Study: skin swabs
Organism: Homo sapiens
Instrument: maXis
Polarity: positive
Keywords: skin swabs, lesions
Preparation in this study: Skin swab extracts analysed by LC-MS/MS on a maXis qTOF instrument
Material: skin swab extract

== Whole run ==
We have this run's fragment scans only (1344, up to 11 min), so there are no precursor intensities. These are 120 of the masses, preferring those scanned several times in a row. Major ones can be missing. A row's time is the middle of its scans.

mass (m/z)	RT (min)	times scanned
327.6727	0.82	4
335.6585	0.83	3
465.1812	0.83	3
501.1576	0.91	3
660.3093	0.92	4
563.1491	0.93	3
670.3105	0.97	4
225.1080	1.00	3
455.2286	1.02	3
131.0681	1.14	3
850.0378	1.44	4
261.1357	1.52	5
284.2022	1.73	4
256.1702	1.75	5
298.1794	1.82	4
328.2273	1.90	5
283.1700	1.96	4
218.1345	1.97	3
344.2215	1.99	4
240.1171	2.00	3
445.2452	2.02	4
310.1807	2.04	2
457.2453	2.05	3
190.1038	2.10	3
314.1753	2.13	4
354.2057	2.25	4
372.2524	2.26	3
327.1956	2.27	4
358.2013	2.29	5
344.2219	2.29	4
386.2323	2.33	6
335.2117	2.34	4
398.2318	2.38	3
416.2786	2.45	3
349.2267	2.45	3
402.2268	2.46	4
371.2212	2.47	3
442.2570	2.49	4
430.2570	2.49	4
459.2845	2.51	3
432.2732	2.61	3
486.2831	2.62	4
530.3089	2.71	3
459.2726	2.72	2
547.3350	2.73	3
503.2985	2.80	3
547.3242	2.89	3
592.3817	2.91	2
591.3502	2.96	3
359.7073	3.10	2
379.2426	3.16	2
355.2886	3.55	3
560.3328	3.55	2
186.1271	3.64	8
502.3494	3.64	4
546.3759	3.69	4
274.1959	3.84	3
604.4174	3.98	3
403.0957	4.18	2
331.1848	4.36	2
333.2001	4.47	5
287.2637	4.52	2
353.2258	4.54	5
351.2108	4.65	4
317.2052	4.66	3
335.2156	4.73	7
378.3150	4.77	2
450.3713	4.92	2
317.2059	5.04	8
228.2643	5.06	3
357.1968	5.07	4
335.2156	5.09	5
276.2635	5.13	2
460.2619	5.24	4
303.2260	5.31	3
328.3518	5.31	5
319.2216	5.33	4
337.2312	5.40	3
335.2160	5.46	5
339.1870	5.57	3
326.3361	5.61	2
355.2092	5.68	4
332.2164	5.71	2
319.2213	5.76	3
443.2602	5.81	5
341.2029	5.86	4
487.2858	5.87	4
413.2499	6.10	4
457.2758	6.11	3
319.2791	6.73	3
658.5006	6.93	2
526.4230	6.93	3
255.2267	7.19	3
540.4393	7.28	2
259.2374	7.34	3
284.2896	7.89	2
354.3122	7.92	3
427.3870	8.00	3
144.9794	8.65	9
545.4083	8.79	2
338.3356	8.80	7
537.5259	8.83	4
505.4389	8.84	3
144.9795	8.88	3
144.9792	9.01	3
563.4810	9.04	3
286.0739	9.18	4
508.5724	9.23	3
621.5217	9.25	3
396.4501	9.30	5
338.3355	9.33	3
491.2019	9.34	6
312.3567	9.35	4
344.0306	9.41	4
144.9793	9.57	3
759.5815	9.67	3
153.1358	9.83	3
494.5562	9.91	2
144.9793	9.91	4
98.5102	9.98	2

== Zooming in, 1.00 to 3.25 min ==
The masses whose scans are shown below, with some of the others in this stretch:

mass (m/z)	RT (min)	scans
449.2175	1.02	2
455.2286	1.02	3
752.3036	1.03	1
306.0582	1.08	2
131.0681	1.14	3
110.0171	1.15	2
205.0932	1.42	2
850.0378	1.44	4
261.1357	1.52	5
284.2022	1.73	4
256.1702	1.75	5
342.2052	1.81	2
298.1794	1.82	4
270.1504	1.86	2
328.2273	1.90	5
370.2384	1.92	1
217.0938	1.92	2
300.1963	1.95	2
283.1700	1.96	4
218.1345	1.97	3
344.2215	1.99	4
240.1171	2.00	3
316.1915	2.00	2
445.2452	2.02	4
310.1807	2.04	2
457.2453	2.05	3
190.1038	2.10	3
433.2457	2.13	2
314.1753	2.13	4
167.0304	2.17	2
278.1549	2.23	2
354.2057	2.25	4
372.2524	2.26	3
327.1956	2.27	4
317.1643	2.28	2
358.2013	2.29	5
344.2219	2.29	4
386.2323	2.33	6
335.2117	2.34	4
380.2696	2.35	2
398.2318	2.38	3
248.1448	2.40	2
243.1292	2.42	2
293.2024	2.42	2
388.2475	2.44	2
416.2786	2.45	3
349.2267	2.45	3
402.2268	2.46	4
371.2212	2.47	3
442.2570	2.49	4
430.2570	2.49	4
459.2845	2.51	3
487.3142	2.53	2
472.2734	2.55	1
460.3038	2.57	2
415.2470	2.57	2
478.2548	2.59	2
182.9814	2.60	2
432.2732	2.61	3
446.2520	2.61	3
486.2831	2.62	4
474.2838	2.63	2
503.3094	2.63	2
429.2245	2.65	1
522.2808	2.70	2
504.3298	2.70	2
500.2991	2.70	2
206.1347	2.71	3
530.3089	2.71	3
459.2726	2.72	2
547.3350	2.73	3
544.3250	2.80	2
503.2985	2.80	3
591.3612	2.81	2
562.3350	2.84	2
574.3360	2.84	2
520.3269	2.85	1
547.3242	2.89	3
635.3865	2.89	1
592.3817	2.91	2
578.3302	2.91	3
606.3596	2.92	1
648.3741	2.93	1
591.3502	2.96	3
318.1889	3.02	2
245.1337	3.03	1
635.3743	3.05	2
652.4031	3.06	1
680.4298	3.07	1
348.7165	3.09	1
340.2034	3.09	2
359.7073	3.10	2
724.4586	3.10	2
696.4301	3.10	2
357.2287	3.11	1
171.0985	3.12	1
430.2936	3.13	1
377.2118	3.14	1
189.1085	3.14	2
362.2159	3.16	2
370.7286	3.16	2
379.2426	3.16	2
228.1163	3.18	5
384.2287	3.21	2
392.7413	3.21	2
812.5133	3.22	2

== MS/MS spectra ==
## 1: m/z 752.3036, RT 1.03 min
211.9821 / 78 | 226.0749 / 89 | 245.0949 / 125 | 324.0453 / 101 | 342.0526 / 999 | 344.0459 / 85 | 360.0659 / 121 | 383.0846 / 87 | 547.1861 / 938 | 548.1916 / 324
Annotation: Formula candidates: C43H46NO11+, score 0.08. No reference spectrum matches.

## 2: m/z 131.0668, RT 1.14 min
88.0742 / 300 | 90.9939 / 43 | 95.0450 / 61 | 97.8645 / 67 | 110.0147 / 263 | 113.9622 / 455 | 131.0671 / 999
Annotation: Mass differences fit 2 H2O to 95.0450. Formula: undetermined. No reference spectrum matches.

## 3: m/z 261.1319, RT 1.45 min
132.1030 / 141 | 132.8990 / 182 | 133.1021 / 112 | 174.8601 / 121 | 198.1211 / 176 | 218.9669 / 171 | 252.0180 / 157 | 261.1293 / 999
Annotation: Ion formula probably C10H22NaO6+. This ion alone may not settle the call.

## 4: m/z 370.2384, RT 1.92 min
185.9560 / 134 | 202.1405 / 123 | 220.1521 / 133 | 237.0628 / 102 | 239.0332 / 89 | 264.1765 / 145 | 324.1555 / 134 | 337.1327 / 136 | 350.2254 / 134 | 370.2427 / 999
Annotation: Ion formula probably C16H36NO8+. This scan alone may not settle the call.

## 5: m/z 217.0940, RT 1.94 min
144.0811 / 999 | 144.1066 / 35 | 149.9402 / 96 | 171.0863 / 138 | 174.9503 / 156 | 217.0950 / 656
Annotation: Ion formula probably C10H14N2NaO2+. This scan alone may not settle the call. (p = 0.74).
Peak formulas, by exact mass: 217.0950 = C10H14N2NaO2+ precursor | 144.0811 = C10H10N+

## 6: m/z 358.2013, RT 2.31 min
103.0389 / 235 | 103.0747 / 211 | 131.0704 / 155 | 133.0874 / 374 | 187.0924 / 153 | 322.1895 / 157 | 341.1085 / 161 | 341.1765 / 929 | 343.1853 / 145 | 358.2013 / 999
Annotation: Ion formula probably C21H28NO4+. (p = 0.61).
Peak formulas, by exact mass: 358.2013 = C21H28NO4+ precursor | 341.1765 = C21H25O4+ | 131.0704 = C6H11O3+ | 103.0747 = C5H11O2+ | 103.0389 = C4H7O3+

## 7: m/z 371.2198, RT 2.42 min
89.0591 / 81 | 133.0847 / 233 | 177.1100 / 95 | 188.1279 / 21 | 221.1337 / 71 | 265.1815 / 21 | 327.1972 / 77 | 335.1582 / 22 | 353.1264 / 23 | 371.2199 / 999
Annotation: Ion formula probably C21H32NaO4+. This ion alone may not settle the call. (p = 0.72).
Peak formulas, by exact mass: 371.2199 = C21H32NaO4+ precursor | 265.1815 = C16H25O3+

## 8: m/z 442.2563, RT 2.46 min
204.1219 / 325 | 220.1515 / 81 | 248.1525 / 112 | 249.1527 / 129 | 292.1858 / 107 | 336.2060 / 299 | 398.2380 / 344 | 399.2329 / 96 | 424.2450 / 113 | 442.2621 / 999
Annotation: Mass differences fit H2O to 424.2450. Formula candidates: C21H36N3O7+, score 0.08. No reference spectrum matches.

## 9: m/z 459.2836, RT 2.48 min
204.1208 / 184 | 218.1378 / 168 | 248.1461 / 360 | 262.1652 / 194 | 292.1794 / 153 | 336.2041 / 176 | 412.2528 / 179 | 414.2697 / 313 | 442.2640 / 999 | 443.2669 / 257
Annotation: Formula: undetermined. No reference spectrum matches.

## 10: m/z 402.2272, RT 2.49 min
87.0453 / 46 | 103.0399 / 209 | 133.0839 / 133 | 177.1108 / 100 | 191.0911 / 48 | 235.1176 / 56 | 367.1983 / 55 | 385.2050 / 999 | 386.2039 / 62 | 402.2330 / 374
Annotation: Formula candidates: C23H32NO5+, score 0.55. Assuming C23H32NO5+: fragment formulas: 385.2050 C23H29O5+, 191.0911 C8H15O5+, 103.0399 C4H7O3+, 87.0453 C4H7O2+. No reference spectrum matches.

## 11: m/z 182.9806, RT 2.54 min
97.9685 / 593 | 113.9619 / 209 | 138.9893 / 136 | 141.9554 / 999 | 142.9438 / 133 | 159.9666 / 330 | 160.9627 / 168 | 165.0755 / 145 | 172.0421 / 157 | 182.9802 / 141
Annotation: Likely inorganic or metal-containing ion. This scan alone may not settle the call. (p = 0.71)

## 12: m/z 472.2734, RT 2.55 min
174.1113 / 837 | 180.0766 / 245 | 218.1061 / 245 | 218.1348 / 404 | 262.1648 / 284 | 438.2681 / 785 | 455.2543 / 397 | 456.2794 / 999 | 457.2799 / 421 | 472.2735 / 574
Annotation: Formula: undetermined. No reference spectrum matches.

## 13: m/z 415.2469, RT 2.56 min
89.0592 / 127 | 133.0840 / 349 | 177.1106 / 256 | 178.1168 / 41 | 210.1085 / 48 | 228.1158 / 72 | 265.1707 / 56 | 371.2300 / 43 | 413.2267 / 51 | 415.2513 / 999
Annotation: Small ions: 89.0592 C4H9O2+. Formula: undetermined. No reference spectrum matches.

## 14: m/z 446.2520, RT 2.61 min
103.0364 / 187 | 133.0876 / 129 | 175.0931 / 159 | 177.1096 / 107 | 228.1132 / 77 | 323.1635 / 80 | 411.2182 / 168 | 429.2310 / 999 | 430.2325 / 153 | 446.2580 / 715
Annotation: Mass differences fit H2O + NH3 to 411.2182. Formula: undetermined. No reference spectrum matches.

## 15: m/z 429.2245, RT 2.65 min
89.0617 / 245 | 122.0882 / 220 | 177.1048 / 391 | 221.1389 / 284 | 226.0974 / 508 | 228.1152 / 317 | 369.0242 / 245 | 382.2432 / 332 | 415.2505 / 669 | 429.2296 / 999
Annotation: Formula: undetermined. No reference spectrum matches.

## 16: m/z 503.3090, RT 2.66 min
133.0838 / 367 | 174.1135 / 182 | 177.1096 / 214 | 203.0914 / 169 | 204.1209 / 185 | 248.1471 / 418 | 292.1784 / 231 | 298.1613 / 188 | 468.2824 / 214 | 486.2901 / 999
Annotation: Ion formula probably C22H47O12+. This scan alone may not settle the call. Much of the strong signal is not assigned to this ion.

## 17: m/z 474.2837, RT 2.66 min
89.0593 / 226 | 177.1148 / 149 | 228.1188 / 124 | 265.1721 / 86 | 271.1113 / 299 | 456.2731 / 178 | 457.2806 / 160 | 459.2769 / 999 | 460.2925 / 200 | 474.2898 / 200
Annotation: Mass differences fit H2O to 456.2731. Small ions: 89.0593 C4H9O2+. Formula: undetermined. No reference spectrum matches.

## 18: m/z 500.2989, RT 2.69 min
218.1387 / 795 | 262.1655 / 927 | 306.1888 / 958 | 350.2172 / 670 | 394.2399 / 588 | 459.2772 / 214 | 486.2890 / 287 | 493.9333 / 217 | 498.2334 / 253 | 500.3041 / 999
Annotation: Formula candidates: C22H47NO9P+, score 0.73. The first would be C22H46NO9P as [M+H]+. Assuming C22H47NO9P+: peaks explained: 306.1888 C14H28NO6+, 262.1655 C12H24NO5+, 218.1387 C10H20NO4+. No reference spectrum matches.

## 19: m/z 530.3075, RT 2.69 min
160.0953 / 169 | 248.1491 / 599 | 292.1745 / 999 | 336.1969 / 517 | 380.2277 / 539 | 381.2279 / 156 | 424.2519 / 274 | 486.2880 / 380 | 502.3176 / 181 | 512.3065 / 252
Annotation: Formula candidates: C28H45NNaO7+, score 0.09. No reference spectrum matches.

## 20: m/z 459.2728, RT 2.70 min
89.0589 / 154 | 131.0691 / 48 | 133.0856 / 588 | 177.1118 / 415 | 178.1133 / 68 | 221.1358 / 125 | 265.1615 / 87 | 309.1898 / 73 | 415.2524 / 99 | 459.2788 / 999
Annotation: C20H42O11, seen as [M+H]+; assigned to decaethylene glycol, OCCOCCOCCOCCOCCOCCOCCOCCOCCOCCO. (p = 0.94). Class: Organooxygen compounds.
Ranked candidates for C20H42O11 [M+H]+: decaethylene glycol, OCCOCCOCCOCCOCCOCCOCCOCCOCCOCCO 94% | other 6%
Peak formulas, by exact mass: 459.2788 = C20H43O11+ precursor | 415.2524 = C18H39O10+ | 309.1898 = C14H29O7+ (*CCOCCOCCOCCOCCOCCOCCO) | 265.1615 = C12H25O6+ (*CCOCCOCCOCCOCCOCCO) | 221.1358 = C10H21O5+ (*CCOCCOCCOCCOCCO) | 177.1118 = C8H17O4+ (*CCOCCOCCOCCO) | 133.0856 = C6H13O3+ (*CCOCCOCCO) | 131.0691 = C6H11O3+ | 89.0589 = C4H9O2+ (*CCOCCO)

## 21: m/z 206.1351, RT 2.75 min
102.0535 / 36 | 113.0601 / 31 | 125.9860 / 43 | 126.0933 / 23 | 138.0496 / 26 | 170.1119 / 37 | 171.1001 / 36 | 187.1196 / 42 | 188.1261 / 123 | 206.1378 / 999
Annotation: Mass differences fit H2O to 188.1261. Small ions: 102.0535 C4H8NO2+. Formula: undetermined. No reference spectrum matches.

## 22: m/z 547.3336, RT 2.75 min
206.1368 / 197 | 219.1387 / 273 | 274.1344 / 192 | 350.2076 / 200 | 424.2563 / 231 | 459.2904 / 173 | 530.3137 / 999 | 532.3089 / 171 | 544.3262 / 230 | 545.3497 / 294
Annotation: Ion formula probably C24H51O13+. This scan alone may not settle the call. Much of the strong signal is not assigned to this ion.

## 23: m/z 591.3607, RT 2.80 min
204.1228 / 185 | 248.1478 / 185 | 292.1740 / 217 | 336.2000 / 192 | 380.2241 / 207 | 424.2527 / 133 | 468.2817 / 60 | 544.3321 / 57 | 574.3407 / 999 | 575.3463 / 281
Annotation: Ion formula probably C26H55O14+. This scan alone may not settle the call.

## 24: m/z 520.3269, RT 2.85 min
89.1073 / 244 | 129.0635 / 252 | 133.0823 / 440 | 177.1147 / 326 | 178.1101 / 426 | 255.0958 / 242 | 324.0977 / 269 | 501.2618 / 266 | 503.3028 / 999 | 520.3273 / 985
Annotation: Ion formula probably C22H50NO12+. This scan alone may not settle the call.

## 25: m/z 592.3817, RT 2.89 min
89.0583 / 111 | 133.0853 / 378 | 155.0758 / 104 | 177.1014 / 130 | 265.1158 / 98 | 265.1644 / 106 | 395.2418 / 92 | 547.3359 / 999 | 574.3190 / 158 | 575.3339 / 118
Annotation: Small ions: 89.0583 C4H9O2+. Formula: undetermined. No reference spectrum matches.

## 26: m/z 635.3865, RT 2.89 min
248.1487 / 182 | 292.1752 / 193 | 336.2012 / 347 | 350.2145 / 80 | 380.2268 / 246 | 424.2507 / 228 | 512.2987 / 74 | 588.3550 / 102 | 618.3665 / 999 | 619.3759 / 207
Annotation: Ion formula probably C28H59O15+. This scan alone may not settle the call.

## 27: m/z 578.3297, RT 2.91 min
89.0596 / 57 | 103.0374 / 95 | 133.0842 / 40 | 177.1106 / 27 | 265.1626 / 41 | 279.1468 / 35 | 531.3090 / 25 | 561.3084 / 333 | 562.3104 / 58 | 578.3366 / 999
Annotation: Small ions: 103.0374 C4H7O3+, 89.0596 C4H9O2+. Formula candidates: C31H48NO9+, score 0.14. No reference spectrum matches.

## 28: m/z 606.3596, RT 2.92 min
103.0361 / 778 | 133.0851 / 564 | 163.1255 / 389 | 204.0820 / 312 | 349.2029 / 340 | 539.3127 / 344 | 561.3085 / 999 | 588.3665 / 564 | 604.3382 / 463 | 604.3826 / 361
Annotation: Ion formula probably C26H54NO14+. What was isolated is the M+2 isotope of that ion.

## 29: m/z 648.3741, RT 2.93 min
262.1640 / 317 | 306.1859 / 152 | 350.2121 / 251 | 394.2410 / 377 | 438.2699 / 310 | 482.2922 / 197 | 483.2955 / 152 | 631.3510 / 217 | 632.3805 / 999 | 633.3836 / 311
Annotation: Mass differences fit NH3 to 631.3510. Formula candidates: C35H54NO10+, score 0.50; C28H58NO15+, score 0.20. The first would be C35H50O10 as [M+NH4]+. Assuming C35H54NO10+: fragment formulas: 631.3510 C35H51O10+, 483.2955 C26H43O8+, 438.2699 C20H40NO9+, 350.2121 C23H28NO2+, 306.1859 C21H24NO+, 262.1640 C12H24NO5+. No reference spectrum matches.

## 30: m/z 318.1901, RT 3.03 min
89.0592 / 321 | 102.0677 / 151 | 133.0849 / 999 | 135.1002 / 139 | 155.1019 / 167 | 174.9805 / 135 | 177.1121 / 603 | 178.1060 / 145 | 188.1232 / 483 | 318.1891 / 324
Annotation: Small ions: 135.1002 C6H15O3+, 89.0592 C4H9O2+. Formula: undetermined. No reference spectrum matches.

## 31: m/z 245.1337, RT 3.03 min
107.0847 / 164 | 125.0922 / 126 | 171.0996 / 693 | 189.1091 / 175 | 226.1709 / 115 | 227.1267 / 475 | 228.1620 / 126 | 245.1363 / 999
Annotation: Formula: undetermined. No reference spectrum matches.

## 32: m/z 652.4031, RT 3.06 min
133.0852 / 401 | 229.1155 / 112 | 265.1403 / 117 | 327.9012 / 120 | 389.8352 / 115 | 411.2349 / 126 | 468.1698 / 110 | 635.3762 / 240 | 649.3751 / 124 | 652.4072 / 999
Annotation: Ion formula probably C28H62NO15+. This scan alone may not settle the call.

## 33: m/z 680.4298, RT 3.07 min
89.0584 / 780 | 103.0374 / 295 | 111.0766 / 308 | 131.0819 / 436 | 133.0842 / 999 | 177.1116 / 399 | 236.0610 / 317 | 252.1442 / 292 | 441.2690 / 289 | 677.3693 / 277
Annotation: Small ions: 103.0374 C4H7O3+, 89.0584 C4H9O2+. Formula: undetermined. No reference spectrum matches.

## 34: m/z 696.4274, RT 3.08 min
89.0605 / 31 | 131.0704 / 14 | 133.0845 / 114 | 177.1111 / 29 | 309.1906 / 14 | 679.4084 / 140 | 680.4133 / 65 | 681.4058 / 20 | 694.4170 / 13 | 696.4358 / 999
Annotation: The ion is C30H66NO16+. (p = 0.99). Class: Organooxygen compounds.
Peak formulas, by exact mass: 696.4358 = C30H66NO16+ precursor | 679.4084 = C30H63O16+ | 309.1906 = C14H29O7+ | 177.1111 = C8H17O4+ | 133.0845 = C6H13O3+ | 131.0704 = C6H11O3+ | 89.0605 = C4H9O2+

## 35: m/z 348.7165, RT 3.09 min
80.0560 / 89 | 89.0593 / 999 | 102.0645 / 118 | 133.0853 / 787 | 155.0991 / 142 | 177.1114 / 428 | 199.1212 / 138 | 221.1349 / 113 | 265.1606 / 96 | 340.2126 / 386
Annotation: Small ions: 102.0645 C3H8N3O+, 89.0593 C4H9O2+. Formula: undetermined. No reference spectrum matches.

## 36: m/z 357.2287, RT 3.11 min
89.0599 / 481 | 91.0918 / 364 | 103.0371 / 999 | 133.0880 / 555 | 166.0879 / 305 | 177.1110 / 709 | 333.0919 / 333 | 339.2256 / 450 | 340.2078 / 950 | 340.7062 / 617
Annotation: Small ions: 103.0371 C4H7O3+, 89.0599 C4H9O2+. Formula: undetermined. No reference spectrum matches.

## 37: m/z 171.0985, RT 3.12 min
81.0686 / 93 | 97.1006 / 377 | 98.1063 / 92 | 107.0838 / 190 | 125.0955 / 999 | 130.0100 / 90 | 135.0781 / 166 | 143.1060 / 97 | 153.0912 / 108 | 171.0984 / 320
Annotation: Mass differences fit 2 H2O to 135.0781, CH2O2 + H2O to 107.0838. Formula: undetermined. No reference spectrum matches.

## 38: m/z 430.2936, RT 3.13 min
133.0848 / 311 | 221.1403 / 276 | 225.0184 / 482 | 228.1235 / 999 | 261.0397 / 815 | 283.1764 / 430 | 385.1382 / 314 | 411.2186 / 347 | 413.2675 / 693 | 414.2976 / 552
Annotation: Mass differences fit NH3 to 413.2675. Formula: undetermined. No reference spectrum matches.

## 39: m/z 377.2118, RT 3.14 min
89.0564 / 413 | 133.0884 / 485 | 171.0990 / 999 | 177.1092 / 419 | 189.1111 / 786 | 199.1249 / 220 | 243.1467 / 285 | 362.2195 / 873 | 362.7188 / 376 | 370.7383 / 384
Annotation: Ion formula probably C18H33O8+. This scan alone may not settle the call. Much of the strong signal is not assigned to this ion.

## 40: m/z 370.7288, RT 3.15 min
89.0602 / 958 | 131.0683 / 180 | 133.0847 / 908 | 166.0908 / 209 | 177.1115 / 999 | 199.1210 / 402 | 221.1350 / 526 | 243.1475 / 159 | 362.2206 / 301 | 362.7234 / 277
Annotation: Small ions: 89.0602 C4H9O2+. Formula: undetermined. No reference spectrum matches.

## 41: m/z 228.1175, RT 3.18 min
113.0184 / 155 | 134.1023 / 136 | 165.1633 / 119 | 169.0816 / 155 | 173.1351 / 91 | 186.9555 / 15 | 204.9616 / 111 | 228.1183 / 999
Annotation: Ion formula probably C9H19NNaO4+. This ion alone may not settle the call.

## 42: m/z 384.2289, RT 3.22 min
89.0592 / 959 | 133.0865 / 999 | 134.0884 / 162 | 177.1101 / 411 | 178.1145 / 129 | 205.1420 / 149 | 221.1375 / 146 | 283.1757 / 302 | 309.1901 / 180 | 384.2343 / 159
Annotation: Small ions: 89.0592 C4H9O2+. Formula: undetermined. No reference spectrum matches.

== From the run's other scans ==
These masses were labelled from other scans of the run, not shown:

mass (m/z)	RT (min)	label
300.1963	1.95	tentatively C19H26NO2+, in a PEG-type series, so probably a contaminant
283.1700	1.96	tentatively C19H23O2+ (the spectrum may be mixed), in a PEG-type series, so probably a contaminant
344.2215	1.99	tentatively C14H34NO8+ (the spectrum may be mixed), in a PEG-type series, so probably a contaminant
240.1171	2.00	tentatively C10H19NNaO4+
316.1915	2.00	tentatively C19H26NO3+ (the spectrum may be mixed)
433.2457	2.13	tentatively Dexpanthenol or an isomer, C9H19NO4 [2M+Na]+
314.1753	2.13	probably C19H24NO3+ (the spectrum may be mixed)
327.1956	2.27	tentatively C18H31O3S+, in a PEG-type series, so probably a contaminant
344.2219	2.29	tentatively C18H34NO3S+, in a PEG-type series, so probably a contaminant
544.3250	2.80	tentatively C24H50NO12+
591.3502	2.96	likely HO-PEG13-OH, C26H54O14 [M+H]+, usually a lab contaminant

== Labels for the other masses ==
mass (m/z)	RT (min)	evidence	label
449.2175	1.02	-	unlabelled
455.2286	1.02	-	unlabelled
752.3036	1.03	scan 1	unlabelled
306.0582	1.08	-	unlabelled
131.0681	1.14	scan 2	unlabelled
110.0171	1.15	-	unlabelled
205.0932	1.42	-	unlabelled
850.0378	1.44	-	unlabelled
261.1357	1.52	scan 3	tentatively C10H22NaO6+
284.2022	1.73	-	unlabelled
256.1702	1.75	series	probably a PEG-type polymer or detergent, one of a series 44.026 Da apart in neutral mass
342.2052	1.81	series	probably a PEG-type polymer or detergent, one of a series 44.026 Da apart in neutral mass
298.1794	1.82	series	probably a PEG-type polymer or detergent, one of a series 44.026 Da apart in neutral mass
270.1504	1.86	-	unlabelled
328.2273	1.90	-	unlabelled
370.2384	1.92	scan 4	tentatively C16H36NO8+
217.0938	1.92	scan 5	tentatively C10H14N2NaO2+
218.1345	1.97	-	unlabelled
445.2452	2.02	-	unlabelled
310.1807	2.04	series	probably a PEG-type polymer or detergent, one of a series 44.026 Da apart in neutral mass
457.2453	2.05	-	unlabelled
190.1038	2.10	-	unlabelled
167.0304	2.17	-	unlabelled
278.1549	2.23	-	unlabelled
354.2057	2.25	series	probably a PEG-type polymer or detergent, one of a series 44.026 Da apart in neutral mass
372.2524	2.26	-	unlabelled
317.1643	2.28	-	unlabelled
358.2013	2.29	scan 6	tentatively C21H28NO4+
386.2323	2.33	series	probably a PEG-type polymer or detergent, one of a series 44.026 Da apart in neutral mass
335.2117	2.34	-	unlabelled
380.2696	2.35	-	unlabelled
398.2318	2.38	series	probably a PEG-type polymer or detergent, one of a series 44.026 Da apart in neutral mass
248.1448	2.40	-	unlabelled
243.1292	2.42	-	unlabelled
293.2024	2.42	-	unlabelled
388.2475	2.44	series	probably a PEG-type polymer or detergent, one of a series 44.026 Da apart in neutral mass
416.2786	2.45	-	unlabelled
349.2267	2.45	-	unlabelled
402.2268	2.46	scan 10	unlabelled
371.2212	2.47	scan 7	tentatively C21H32NaO4+, in a PEG-type series, so probably a contaminant
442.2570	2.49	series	probably a PEG-type polymer or detergent, one of a series 44.026 Da apart in neutral mass
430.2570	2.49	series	probably a PEG-type polymer or detergent, one of a series 44.026 Da apart in neutral mass
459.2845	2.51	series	probably a PEG-type polymer or detergent, one of a series 44.026 Da apart in neutral mass
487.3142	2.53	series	probably a PEG-type polymer or detergent, one of a series 44.026 Da apart in neutral mass
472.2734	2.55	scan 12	unlabelled
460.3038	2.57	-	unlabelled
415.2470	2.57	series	probably a PEG-type polymer or detergent, one of a series 44.026 Da apart in neutral mass
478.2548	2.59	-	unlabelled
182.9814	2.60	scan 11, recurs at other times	probably an inorganic or metal-containing ion (perhaps background, or a peak's tail)
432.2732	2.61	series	probably a PEG-type polymer or detergent, one of a series 44.026 Da apart in neutral mass
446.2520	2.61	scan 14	unlabelled
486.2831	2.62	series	probably a PEG-type polymer or detergent, one of a series 44.026 Da apart in neutral mass
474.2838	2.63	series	probably a PEG-type polymer or detergent, one of a series 44.026 Da apart in neutral mass
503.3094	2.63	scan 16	tentatively C22H47O12+ (the spectrum may be mixed), in a PEG-type series, so probably a contaminant
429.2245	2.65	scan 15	unlabelled
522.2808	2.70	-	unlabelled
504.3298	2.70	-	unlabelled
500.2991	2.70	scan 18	unlabelled
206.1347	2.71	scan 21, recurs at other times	unlabelled (perhaps background, or a peak's tail)
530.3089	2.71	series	probably a PEG-type polymer or detergent, one of a series 44.026 Da apart in neutral mass
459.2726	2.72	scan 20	decaethylene glycol, C20H42O11 [M+H]+, usually a lab contaminant
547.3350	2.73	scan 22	tentatively C24H51O13+ (the spectrum may be mixed), in a PEG-type series, so probably a contaminant
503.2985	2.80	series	probably a PEG-type polymer or detergent, one of a series 44.026 Da apart in neutral mass
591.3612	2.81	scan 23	tentatively C26H55O14+, in a PEG-type series, so probably a contaminant
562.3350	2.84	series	probably a PEG-type polymer or detergent, one of a series 44.026 Da apart in neutral mass
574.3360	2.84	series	probably a PEG-type polymer or detergent, one of a series 44.026 Da apart in neutral mass
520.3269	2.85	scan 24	tentatively C22H50NO12+, in a PEG-type series, so probably a contaminant
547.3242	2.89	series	probably a PEG-type polymer or detergent, one of a series 44.026 Da apart in neutral mass
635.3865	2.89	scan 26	tentatively C28H59O15+, in a PEG-type series, so probably a contaminant
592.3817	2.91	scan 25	unlabelled
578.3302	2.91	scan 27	unlabelled
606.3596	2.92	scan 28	perhaps an isotope peak of C26H54NO14+, in a PEG-type series, so probably a contaminant
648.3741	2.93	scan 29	unlabelled
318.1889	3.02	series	probably a PEG-type polymer or detergent, one of a series 44.026 Da apart in neutral mass
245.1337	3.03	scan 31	unlabelled
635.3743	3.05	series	probably a PEG-type polymer or detergent, one of a series 44.026 Da apart in neutral mass
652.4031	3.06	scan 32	tentatively C28H62NO15+
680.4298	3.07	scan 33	unlabelled
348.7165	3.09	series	probably a PEG-type polymer or detergent, one of a series 44.026 Da apart in neutral mass
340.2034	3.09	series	probably a PEG-type polymer or detergent, one of a series 44.026 Da apart in neutral mass
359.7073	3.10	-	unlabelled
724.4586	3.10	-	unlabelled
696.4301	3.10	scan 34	C30H66NO16+
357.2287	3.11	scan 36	unlabelled
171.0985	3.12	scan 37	unlabelled
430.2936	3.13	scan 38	unlabelled
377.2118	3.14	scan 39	tentatively C18H33O8+ (the spectrum may be mixed)
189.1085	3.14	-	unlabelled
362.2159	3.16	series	probably a PEG-type polymer or detergent, one of a series 44.026 Da apart in neutral mass
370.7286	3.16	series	probably a PEG-type polymer or detergent, one of a series 44.026 Da apart in neutral mass
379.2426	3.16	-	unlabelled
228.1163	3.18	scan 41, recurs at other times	tentatively C9H19NNaO4+ (perhaps background, or a peak's tail)
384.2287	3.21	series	probably a PEG-type polymer or detergent, one of a series 44.026 Da apart in neutral mass
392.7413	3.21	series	probably a PEG-type polymer or detergent, one of a series 44.026 Da apart in neutral mass
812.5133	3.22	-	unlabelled